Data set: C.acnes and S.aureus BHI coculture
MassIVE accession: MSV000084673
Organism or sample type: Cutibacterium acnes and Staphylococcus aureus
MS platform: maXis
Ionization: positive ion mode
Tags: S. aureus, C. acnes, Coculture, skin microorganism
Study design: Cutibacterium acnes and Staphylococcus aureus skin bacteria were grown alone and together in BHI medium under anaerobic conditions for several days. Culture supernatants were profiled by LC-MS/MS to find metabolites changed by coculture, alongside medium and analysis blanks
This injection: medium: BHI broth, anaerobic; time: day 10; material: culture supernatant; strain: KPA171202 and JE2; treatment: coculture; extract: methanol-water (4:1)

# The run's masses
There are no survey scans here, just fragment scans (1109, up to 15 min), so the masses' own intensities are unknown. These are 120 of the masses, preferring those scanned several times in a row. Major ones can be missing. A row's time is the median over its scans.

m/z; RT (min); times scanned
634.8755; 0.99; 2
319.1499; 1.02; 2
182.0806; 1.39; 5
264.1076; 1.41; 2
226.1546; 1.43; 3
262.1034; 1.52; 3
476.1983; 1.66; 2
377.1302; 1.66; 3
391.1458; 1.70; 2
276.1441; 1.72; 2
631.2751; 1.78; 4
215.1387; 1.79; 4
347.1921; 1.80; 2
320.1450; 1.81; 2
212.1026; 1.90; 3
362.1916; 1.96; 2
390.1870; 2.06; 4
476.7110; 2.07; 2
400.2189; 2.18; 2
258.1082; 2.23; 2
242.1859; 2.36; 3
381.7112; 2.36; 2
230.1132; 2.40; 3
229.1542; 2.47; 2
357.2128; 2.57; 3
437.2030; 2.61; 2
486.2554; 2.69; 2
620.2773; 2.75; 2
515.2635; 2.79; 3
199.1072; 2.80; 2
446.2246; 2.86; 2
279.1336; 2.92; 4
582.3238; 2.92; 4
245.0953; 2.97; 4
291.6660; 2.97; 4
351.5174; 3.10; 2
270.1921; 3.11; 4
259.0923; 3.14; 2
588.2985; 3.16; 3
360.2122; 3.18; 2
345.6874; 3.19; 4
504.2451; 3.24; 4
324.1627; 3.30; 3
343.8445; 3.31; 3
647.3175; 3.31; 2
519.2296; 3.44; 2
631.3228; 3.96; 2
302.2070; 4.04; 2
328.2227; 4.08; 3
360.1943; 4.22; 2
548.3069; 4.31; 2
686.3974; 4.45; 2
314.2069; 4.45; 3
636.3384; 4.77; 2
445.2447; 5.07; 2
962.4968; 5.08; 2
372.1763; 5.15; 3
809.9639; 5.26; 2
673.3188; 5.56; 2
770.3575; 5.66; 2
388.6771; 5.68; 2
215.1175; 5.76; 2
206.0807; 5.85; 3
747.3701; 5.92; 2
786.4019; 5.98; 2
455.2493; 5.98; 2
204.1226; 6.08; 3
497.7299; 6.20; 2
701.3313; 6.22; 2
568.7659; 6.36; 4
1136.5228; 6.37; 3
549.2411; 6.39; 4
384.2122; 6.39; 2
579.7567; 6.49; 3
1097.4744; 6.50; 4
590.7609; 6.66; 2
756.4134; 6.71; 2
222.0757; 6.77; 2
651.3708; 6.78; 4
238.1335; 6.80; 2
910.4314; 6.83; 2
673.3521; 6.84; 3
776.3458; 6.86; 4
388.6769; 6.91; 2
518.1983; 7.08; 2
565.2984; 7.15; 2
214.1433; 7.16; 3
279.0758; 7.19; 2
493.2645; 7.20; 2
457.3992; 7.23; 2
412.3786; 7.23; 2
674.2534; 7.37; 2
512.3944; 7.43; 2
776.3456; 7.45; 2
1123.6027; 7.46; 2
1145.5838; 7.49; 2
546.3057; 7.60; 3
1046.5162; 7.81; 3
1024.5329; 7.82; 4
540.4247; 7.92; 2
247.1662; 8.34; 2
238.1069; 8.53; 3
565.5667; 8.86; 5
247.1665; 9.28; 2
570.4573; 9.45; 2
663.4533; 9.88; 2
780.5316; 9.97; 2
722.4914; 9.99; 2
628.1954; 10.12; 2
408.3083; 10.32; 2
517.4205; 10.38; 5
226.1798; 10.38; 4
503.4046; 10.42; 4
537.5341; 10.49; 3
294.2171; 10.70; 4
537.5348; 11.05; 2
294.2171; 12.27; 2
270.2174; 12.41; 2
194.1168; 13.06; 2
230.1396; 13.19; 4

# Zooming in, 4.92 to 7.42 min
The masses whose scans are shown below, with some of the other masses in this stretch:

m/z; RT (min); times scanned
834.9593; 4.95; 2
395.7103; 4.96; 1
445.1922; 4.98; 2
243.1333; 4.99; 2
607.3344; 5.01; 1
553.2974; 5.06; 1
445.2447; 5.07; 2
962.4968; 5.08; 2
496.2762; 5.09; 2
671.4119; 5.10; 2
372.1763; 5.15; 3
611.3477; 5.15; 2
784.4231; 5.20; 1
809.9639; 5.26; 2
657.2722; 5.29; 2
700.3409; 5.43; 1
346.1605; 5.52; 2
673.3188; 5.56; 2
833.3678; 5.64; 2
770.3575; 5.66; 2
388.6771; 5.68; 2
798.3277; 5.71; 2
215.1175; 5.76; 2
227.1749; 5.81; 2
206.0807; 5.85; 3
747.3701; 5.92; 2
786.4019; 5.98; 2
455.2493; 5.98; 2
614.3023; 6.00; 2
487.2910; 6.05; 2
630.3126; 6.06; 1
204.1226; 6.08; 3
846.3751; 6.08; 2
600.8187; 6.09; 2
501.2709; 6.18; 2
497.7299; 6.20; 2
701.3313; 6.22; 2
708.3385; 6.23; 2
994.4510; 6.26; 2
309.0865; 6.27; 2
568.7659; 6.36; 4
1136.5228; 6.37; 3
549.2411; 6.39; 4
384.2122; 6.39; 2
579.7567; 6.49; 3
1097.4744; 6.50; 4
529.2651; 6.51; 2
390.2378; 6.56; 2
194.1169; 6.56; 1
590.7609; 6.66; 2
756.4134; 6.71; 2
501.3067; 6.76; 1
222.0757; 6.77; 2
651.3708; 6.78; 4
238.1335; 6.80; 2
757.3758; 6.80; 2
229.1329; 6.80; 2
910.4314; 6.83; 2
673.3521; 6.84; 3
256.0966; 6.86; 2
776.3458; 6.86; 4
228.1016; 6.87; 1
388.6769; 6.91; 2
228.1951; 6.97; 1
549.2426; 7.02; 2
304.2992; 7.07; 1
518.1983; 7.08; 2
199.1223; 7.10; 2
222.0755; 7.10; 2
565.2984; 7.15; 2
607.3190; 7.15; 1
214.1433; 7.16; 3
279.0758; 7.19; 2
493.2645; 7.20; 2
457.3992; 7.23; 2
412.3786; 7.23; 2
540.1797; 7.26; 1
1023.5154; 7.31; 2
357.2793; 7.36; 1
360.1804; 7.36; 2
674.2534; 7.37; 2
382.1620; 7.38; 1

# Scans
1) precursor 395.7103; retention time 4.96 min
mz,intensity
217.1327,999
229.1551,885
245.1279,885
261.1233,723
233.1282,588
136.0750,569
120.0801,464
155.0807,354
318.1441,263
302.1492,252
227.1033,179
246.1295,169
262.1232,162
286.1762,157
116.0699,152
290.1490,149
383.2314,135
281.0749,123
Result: By mass alone: 155.0807 C7H11N2O2+, 136.0750 C8H10NO+, 120.0801 C8H10N+, 116.0699 C5H10NO2+. Often a marker: 136.0750 (tyrosine immonium), 120.0801 (phenylalanine immonium); isomers are possible. No formula scored well. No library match.

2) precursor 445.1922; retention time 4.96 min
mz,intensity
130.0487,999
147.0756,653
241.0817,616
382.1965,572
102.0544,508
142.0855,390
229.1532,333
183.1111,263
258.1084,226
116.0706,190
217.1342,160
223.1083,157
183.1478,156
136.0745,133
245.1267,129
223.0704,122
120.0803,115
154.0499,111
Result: By mass alone: 154.0499 C7H8NO3+, 147.0756 C5H11N2O3+, 142.0855 C7H12NO2+, 130.0487 C5H8NO3+, 120.0803 C8H10N+, 116.0706 C5H10NO2+, 102.0544 C4H8NO2+. Tentative formulas, best first: C18H29N4O9+ 0.20. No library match.

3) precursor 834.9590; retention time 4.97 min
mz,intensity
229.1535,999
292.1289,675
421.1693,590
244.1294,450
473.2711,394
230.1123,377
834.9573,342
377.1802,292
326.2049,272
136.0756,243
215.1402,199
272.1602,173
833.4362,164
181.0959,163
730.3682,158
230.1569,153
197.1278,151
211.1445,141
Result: By mass alone: 136.0756 C8H10NO+. Often a marker: 136.0756 (tyrosine immonium); isomers are possible. No formula scored well. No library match.

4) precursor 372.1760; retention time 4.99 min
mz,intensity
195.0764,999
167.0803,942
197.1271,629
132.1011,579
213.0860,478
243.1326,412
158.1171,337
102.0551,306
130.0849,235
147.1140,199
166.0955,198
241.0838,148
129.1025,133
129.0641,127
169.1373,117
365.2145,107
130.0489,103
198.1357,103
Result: The ion is C16H26N3O7+. Estimated probability 0.92.
Annotated peaks: 102.0551 = C4H8NO2+ | 129.1025 = C6H13N2O+ | 130.0489 = C5H8NO3+ | 130.0849 = C6H12NO2+ | 132.1011 = C6H14NO2+ | 158.1171 = C8H16NO2+ | 167.0803 = C8H11N2O2+ | 195.0764 = C9H11N2O3+ | 197.1271 = C10H17N2O2+ | 213.0860 = C9H13N2O4+ | 243.1326 = C11H19N2O4+

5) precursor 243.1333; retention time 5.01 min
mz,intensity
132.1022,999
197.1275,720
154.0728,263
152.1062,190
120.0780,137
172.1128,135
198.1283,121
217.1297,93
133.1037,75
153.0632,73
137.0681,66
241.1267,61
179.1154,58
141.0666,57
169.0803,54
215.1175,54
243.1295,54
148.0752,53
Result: C11H19N2O4+; most likely C11H18N2O4 as [M+H]+. No structure assigned. This scan alone may not settle the call. Estimated probability 0.88.
Annotated peaks: 132.1022 = C6H14NO2+ | 148.0752 = C9H10NO+ | 152.1062 = C9H14NO+ loss of C2H5NO3 | 154.0728 = C7H10N2O2+• | 197.1275 = C10H17N2O2+ loss of CH2O2
Chance of each structure for C11H18N2O4 [M+H]+: CC(C)CC1NC(=O)C(CCC(=O)O)NC1=O 0.12 | CC(CC1NC(=O)C(C(C)C)NC1=O)C(=O)O (in silico) 0.04 | Pyroglutamylleucine, CC(C)CC(NC(=O)C1CCC(=O)N1)C(=O)O 0.03 | something else 0.81

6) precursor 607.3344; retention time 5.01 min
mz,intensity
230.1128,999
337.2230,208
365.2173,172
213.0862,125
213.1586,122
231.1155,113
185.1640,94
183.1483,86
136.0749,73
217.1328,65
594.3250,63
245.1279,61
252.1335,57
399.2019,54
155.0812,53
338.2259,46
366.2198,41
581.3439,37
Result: By mass alone: 155.0812 C7H11N2O2+, 136.0749 C8H10NO+. No formula scored well. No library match.

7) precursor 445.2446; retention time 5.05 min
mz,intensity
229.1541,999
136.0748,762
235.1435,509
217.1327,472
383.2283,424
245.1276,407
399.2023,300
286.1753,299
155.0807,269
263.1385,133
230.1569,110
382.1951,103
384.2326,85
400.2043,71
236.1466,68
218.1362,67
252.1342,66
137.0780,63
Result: Losses from the precursor: C2H6O to 399.2023. By mass alone: 155.0807 C7H11N2O2+. No formula scored well. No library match.

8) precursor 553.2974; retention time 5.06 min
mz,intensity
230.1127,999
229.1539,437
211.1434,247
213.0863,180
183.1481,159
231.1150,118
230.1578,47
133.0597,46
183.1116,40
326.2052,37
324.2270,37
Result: Best ion formula, uncertain: C25H41N6O8+. Estimated probability 0.74.
Annotated peaks: 133.0597 = C4H9N2O3+ | 183.1481 = C10H19N2O+ | 211.1434 = C11H19N2O2+ | 213.0863 = C9H13N2O4+ | 229.1539 = C11H21N2O3+ | 230.1127 = C9H16N3O4+

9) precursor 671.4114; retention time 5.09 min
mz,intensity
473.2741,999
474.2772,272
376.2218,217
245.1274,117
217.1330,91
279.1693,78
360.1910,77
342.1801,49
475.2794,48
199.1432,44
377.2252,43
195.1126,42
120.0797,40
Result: [M+H]+ of C35H54N6O7; a weak lead is CC(C)CC(NC(=O)C(Cc1ccccc1)NC(=O)C1CCCN1C(=O)C1CCCN1C(=O)C(NC(=O)C(N)C(C)C)C(C)C)C(=O)O or something close to it. Estimated probability 0.58. Likely class: Polypeptides.
Annotated peaks: 120.0797 = C8H10N+ | 195.1126 = C10H15N2O2+ | 199.1432 = C10H19N2O2+ | 217.1330 = C13H17N2O+ | 245.1274 = C14H17N2O2+ | 279.1693 = C15H23N2O3+ | 342.1801 = C19H24N3O3+ | 360.1910 = C19H26N3O4+ | 376.2218 = C20H30N3O4+ | 473.2741 = C25H37N4O5+

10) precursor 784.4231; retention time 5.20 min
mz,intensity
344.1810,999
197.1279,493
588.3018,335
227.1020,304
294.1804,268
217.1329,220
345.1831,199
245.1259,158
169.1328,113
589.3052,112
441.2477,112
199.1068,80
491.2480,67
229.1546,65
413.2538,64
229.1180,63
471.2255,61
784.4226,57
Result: C39H58N7O10+; most likely C39H57N7O10 as [M+H]+. No structure assigned. Estimated probability 0.98.
Annotated peaks: 169.1328 = C9H17N2O+ | 197.1279 = C10H17N2O2+ | 199.1068 = C9H15N2O3+ | 217.1329 = C13H17N2O+ | 229.1546 = C11H21N2O3+ | 245.1259 = C12H15N5O+• | 294.1804 = C15H24N3O3+ | 413.2538 = C23H33N4O3+ | 471.2255 = C29H31N2O4+ | 491.2480 = C24H35N4O7+ | 784.4226 = C39H58N7O10+ precursor
Chance of each structure for C39H57N7O10 [M+H]+: CC(C)C(NC(=O)C(CCC(=O)O)NC(=O)C1CCCN1C(=O)C(Cc1ccccc1)NC(=O)C1CCCN1C(=O)C(NC(=O)C1CCCN1)C(C)C)C(=O)O (in silico) 0.07 | CC(C)C(N)C(=O)N1CCCC1C(=O)N1CCCC1C(=O)NC(Cc1ccccc1)C(=O)N1CCCC1C(=O)NC(CCC(=O)O)C(=O)NC(C(=O)O)C(C)C (in silico) 0.04 | something else 0.89

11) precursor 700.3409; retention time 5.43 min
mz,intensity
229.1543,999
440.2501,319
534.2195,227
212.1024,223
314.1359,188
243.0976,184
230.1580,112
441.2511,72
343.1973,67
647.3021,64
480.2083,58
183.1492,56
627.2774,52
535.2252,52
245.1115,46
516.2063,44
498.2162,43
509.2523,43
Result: Best formula C38H43F2N7O4 as [M+H]+; not identified further.
Annotated peaks: 183.1492 = C10H19N2O+ | 229.1543 = C11H21N2O3+ | 245.1115 = C16H15F2+ | 343.1973 = C21H25F2N2+ | 516.2063 = C30H28F2N3O3+ | 627.2774 = C36H37F2N4O4+ loss of C2H7N3

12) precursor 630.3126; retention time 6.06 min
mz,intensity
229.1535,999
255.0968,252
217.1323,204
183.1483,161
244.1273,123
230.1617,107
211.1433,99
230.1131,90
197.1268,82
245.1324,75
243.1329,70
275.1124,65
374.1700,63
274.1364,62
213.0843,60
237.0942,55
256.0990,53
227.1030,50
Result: Tentative formulas, best first: C34H45N3NaO7+ 0.17. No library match.

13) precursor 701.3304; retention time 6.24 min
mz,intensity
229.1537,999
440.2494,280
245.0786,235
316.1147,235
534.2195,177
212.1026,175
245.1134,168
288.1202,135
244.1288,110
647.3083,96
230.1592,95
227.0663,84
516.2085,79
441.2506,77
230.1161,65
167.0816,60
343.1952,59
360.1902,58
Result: C35H42FN10O5+ fits the precursor's mass; [M+H]+ of C35H41FN10O5. Structure not assigned.
Annotated peaks: 227.0663 = C10H7N6O+ | 229.1537 = C11H21N2O3+ | 230.1161 = C14H16NO2+ | 245.0786 = C7H10FN6O3+ | 534.2195 = C25H28N9O5+ | 647.3083 = C33H40FN8O5+ loss of C2H2N2

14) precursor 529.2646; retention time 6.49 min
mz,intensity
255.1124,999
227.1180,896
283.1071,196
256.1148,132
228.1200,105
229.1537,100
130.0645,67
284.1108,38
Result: The ion is C27H37N4O7+. This ion alone may not settle the call. Estimated probability 0.90.
Annotated peaks: 130.0645 = C9H8N+ | 229.1537 = C11H21N2O3+ | 255.1124 = C15H15N2O2+ | 283.1071 = C16H15N2O3+

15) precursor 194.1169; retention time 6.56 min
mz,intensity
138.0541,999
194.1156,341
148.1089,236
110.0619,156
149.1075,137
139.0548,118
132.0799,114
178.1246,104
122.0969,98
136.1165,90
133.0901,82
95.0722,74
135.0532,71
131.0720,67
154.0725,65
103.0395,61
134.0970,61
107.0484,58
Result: C11H16NO2+; most likely C11H15NO2 as [M+H]+. No structure assigned. Estimated probability 0.91.
Annotated peaks: 107.0484 = C7H7O+ loss of C4H9NO | 132.0799 = C9H10N+ loss of C2H6O2 | 138.0541 = C7H8NO2+ loss of C4H8 | 194.1156 = C11H16NO2+ precursor

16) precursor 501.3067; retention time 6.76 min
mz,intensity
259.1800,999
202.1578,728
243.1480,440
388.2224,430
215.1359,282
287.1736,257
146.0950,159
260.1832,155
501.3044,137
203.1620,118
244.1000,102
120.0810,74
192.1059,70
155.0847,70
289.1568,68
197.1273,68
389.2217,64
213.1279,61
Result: By mass alone: 155.0847 C12H11+, 146.0950 C10H12N+. No formula scored well. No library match.

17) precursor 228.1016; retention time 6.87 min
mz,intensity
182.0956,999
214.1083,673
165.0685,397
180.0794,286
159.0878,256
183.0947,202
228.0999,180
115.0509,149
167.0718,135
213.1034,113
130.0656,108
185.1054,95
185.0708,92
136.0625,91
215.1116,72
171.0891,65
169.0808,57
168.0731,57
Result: C14H14NO2+; most likely C14H13NO2 as [M+H]+. No structure assigned. Estimated probability 0.95.
Annotated peaks: 165.0685 = C13H9+ loss of CH5NO2 | 167.0718 = C12H9N+• | 180.0794 = C13H10N+ loss of CH4O2 | 182.0956 = C13H12N+ loss of CH2O2 | 228.0999 = C14H14NO2+ precursor
Chance of each structure for C14H13NO2 [M+H]+: 2-(2-anilinophenyl)acetic acid, O=C(O)Cc1ccccc1Nc1ccccc1 0.42 | 1,2,3,4-tetrahydrobenzo[f]quinoline-3-carboxylic acid, O=C(O)C1CCc2c(ccc3ccccc23)N1 0.05 | something else 0.53

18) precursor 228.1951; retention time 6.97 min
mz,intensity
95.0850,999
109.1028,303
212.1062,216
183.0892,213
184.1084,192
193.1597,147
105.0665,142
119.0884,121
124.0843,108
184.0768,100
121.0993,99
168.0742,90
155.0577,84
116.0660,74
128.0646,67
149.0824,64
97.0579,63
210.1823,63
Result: The ion is C13H26NO2+. Some main peaks are unassigned, so the spectrum may be mixed.

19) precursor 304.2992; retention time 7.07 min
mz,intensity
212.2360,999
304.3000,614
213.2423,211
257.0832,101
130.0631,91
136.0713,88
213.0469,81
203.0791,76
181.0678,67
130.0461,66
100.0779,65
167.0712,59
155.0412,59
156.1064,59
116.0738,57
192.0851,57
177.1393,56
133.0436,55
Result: The ion is C21H38N+. Estimated probability 0.97.
Annotated peaks: 212.2360 = C14H30N+ loss of C7H8 | 304.3000 = C21H38N+ precursor

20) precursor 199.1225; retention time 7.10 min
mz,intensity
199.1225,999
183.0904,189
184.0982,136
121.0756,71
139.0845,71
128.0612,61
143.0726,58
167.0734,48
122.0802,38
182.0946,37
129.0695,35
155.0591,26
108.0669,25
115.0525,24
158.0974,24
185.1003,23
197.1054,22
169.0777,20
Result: C13H15N2+; most likely C13H14N2 as [M+H]+. No structure assigned. Estimated probability 0.94.
Annotated peaks: 108.0669 = C6H8N2+• | 121.0756 = C7H9N2+ loss of C6H6 | 128.0612 = C10H8+• | 129.0695 = C10H9+ loss of C3H6N2 | 143.0726 = C10H9N+• | 155.0591 = C10H7N2+ loss of C3H8 | 183.0904 = C12H11N2+ loss of CH4 | 184.0982 = C12H12N2+• | 199.1225 = C13H15N2+ precursor
Chance of each structure for C13H14N2 [M+H]+: 3-benzyl-2,5-dimethylpyrazine, Cc1cnc(C)c(Cc2ccccc2)n1 0.15 | 2-benzyl-3,5-dimethylpyrazine, Cc1cnc(Cc2ccccc2)c(C)n1 0.07 | 5-benzyl-2,3-dimethylpyrazine, Cc1ncc(Cc2ccccc2)nc1C 0.07 | something else 0.71

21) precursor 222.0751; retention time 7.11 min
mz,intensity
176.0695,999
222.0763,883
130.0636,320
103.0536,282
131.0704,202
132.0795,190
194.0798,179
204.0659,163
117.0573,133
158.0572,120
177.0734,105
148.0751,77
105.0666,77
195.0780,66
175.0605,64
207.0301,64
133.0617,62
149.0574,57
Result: C11H12NO4+; most likely C11H11NO4 as [M+H]+. No structure assigned. Estimated probability 0.95.
Annotated peaks: 103.0536 = C8H7+ | 117.0573 = C8H7N+• | 130.0636 = C9H8N+ loss of C2H4O4 | 132.0795 = C9H10N+ loss of C2H2O4 | 148.0751 = C9H10NO+ loss of C2H2O3 | 176.0695 = C10H10NO2+ loss of CH2O2 | 194.0798 = C10H12NO3+ loss of CO | 222.0763 = C11H12NO4+ precursor

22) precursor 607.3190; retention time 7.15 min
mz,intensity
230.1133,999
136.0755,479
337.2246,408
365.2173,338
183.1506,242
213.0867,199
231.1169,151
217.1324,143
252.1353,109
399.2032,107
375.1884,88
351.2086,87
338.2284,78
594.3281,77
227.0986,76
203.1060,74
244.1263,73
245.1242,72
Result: By mass alone: 136.0755 C8H10NO+. Often a marker: 136.0755 (tyrosine immonium); isomers are possible. No formula scored well. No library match.

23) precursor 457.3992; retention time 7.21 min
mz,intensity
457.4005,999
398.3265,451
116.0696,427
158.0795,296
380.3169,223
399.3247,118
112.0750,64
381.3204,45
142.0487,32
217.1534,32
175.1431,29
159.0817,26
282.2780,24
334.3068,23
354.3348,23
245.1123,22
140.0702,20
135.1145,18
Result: The ion is C26H53N2O4+. This scan alone may not settle the call.

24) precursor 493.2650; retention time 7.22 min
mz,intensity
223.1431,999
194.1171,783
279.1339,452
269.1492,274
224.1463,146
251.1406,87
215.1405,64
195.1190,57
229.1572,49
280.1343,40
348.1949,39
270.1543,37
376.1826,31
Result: C24H37N4O7+; most likely C24H36N4O7 as [M+H]+. No structure assigned. Estimated probability 0.83.
Annotated peaks: 194.1171 = C11H16NO2+ | 223.1431 = C12H19N2O2+ | 229.1572 = C16H21O+ | 269.1492 = C13H21N2O4+

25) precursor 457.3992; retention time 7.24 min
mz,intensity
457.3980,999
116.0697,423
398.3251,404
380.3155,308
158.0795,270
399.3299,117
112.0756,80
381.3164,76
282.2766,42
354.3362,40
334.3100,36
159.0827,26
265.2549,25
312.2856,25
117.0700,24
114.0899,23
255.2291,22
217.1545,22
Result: The ion is C26H53N2O4+. This scan alone may not settle the call. Estimated probability 0.96.
Annotated peaks: 112.0756 = C6H10NO+ | 114.0899 = C6H12NO+ | 116.0697 = C5H10NO2+ | 117.0700 = C9H9+ | 158.0795 = C7H12NO3+ | 217.1545 = C10H21N2O3+ | 282.2766 = C18H36NO+ | 354.3362 = C22H44NO2+ | 380.3155 = C23H42NO3+ | 398.3251 = C23H44NO4+ loss of C3H9N | 457.3980 = C26H53N2O4+ precursor

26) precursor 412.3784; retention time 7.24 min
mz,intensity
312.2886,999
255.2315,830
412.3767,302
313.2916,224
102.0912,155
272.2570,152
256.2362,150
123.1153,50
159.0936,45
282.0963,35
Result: C25H50NO3+; most likely C25H49NO3 as [M+H]+. No structure assigned. Estimated probability 0.90. Likely class: Fatty Acyls.
Annotated peaks: 102.0912 = C5H12NO+ | 123.1153 = C9H15+ | 255.2315 = C16H31O2+ | 272.2570 = C16H34NO2+ | 312.2886 = C19H38NO2+ | 412.3767 = C25H50NO3+ precursor
Chance of each structure for C25H49NO3 [M+H]+: CCCCCCCCCCCCCC(=O)OCCN1C(C)(C)CC(O)CC1(C)C (in silico) 0.20 | something else 0.80

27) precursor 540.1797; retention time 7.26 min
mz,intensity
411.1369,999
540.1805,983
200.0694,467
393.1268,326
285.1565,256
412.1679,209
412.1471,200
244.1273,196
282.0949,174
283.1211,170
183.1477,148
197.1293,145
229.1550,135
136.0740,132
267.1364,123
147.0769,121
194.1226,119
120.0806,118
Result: Best ion formula, uncertain: C21H31N3NaO12+. This ion alone may not settle the call. Estimated probability 0.55.
Annotated peaks: 120.0806 = C8H10N+ | 147.0769 = C8H12NaO+ | 183.1477 = C10H19N2O+ | 200.0694 = C12H10NO2+ | 229.1550 = C14H22NaO+ | 244.1273 = C10H18N3O4+ | 267.1364 = C18H19O2+ | 282.0949 = C13H16NO6+ | 283.1211 = C20H15N2+ | 285.1565 = C15H22N2NaO2+ | 540.1805 = C21H31N3NaO12+ precursor

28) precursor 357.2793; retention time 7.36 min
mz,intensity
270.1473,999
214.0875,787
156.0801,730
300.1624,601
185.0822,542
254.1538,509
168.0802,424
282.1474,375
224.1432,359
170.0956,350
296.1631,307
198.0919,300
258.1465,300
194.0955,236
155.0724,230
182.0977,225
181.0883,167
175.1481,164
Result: By mass alone: 156.0801 C11H10N+. No formula scored well. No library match.

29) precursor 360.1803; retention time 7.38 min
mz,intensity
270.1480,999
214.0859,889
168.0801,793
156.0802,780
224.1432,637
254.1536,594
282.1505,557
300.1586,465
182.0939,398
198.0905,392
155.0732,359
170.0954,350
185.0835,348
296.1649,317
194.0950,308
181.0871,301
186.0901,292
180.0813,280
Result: C20H26NO5+; most likely C20H25NO5 as [M+H]+. No structure assigned. Estimated probability 0.91.
Annotated peaks: 155.0732 = C11H9N+• | 156.0802 = C11H10N+ | 168.0801 = C12H10N+ | 170.0954 = C12H12N+ | 181.0871 = C13H11N+• | 182.0939 = C10H14O3+• | 185.0835 = C12H11NO+• | 186.0901 = C12H12NO+ | 194.0950 = C14H12N+ | 198.0905 = C13H12NO+ | 214.0859 = C13H12NO2+ | 224.1432 = C16H18N+ | 254.1536 = C17H20NO+ | 270.1480 = C17H20NO2+ loss of C3H6O3 | 300.1586 = C18H22NO3+ loss of C2H4O2

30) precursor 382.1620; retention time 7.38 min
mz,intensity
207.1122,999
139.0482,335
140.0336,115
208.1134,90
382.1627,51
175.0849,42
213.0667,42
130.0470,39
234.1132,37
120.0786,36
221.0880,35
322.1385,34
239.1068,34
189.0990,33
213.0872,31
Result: Elutes with scan 29, and the two masses fit one molecule, C20H25NO5, as [M+H]+ there and [M+Na]+ here. So this ion is probably C20H25NNaO5+.

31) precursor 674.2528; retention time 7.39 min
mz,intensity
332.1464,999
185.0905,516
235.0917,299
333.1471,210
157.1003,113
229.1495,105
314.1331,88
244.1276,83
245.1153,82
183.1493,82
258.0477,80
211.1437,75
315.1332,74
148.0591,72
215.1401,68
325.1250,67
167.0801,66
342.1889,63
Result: By mass alone: 157.1003 C12H13+. No formula scored well. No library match.

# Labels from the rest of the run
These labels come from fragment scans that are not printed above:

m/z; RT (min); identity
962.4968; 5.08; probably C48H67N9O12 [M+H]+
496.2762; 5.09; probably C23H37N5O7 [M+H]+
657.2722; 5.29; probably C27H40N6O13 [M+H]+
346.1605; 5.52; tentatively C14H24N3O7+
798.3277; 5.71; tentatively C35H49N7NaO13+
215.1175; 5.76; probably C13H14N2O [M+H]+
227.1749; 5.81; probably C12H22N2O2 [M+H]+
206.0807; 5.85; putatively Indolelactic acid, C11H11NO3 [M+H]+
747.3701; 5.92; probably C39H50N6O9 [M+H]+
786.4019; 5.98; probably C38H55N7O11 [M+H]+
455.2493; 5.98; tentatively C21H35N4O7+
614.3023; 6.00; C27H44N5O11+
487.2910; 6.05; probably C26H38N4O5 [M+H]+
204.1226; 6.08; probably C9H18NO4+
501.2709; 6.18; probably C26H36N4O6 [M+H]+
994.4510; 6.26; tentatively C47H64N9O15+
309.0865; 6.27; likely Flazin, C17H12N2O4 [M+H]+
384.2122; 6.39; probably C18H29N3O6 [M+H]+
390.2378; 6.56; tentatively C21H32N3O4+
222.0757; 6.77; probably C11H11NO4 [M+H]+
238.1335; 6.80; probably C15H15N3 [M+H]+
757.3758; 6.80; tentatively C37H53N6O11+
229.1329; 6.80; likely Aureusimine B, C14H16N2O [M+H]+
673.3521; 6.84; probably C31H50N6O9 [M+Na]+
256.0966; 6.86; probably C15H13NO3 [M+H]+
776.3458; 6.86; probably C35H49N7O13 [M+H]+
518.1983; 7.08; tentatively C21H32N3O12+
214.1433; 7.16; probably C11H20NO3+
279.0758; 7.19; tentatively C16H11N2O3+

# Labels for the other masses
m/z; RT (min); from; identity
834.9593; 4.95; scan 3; unlabelled
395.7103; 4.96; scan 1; unlabelled
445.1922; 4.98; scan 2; unlabelled
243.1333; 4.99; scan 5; probably C11H18N2O4 [M+H]+
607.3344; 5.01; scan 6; unlabelled
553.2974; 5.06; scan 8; tentatively C25H41N6O8+
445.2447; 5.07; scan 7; unlabelled
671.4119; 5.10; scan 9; tentatively CC(C)CC(NC(=O)C(Cc1ccccc1)NC(=O)C1CCCN1C(=O)C1CCCN1C(=O)C(NC(=O)C(N)C(C)C)C(C)C)C(=O)O or an isomer, C35H54N6O7 [M+H]+
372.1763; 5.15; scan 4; C16H26N3O7+
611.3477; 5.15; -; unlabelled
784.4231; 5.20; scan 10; probably C39H57N7O10 [M+H]+
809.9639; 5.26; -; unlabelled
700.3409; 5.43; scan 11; probably C38H43F2N7O4 [M+H]+
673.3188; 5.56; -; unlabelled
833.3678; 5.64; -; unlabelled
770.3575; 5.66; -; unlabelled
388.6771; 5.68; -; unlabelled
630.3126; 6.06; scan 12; unlabelled
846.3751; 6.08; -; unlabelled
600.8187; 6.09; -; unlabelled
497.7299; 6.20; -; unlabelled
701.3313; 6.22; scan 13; probably C35H41FN10O5 [M+H]+
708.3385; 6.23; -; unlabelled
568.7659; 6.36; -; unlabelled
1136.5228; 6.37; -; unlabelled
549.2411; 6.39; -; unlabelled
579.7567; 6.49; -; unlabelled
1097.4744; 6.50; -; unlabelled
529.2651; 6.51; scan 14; probably C27H37N4O7+
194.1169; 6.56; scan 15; probably C11H15NO2 [M+H]+
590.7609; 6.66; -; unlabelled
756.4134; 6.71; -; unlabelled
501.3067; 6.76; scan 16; unlabelled
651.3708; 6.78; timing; probably [M+H]+ of the molecule that gives 673.3521 (C31H50N6O9)
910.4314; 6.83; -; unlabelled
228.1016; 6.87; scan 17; probably C14H13NO2 [M+H]+
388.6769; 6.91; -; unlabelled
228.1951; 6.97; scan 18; probably C13H26NO2+ (the spectrum may be mixed)
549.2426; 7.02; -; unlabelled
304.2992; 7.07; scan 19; C21H38N+
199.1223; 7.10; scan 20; probably C13H14N2 [M+H]+
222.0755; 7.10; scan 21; probably C11H11NO4 [M+H]+
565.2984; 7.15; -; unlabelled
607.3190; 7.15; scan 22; unlabelled
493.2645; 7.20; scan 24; probably C24H36N4O7 [M+H]+
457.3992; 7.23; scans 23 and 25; probably C26H53N2O4+
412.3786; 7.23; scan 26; probably C25H49NO3 [M+H]+
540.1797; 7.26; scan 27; tentatively C21H31N3NaO12+
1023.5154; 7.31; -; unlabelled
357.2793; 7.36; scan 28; unlabelled
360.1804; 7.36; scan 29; probably C20H25NO5 [M+H]+
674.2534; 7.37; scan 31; unlabelled
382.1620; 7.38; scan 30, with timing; probably [M+Na]+ of the molecule that gives 360.1804 (C20H25NO5)

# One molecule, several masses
- At 6.84 min, 2 masses probably come from one molecule, C31H50N6O9: 673.3521 [M+Na]+ and 651.3708 [M+H]+.
- At 7.36 min, 2 masses probably come from one molecule, C20H25NO5: 360.1804 [M+H]+ and 382.1620 [M+Na]+.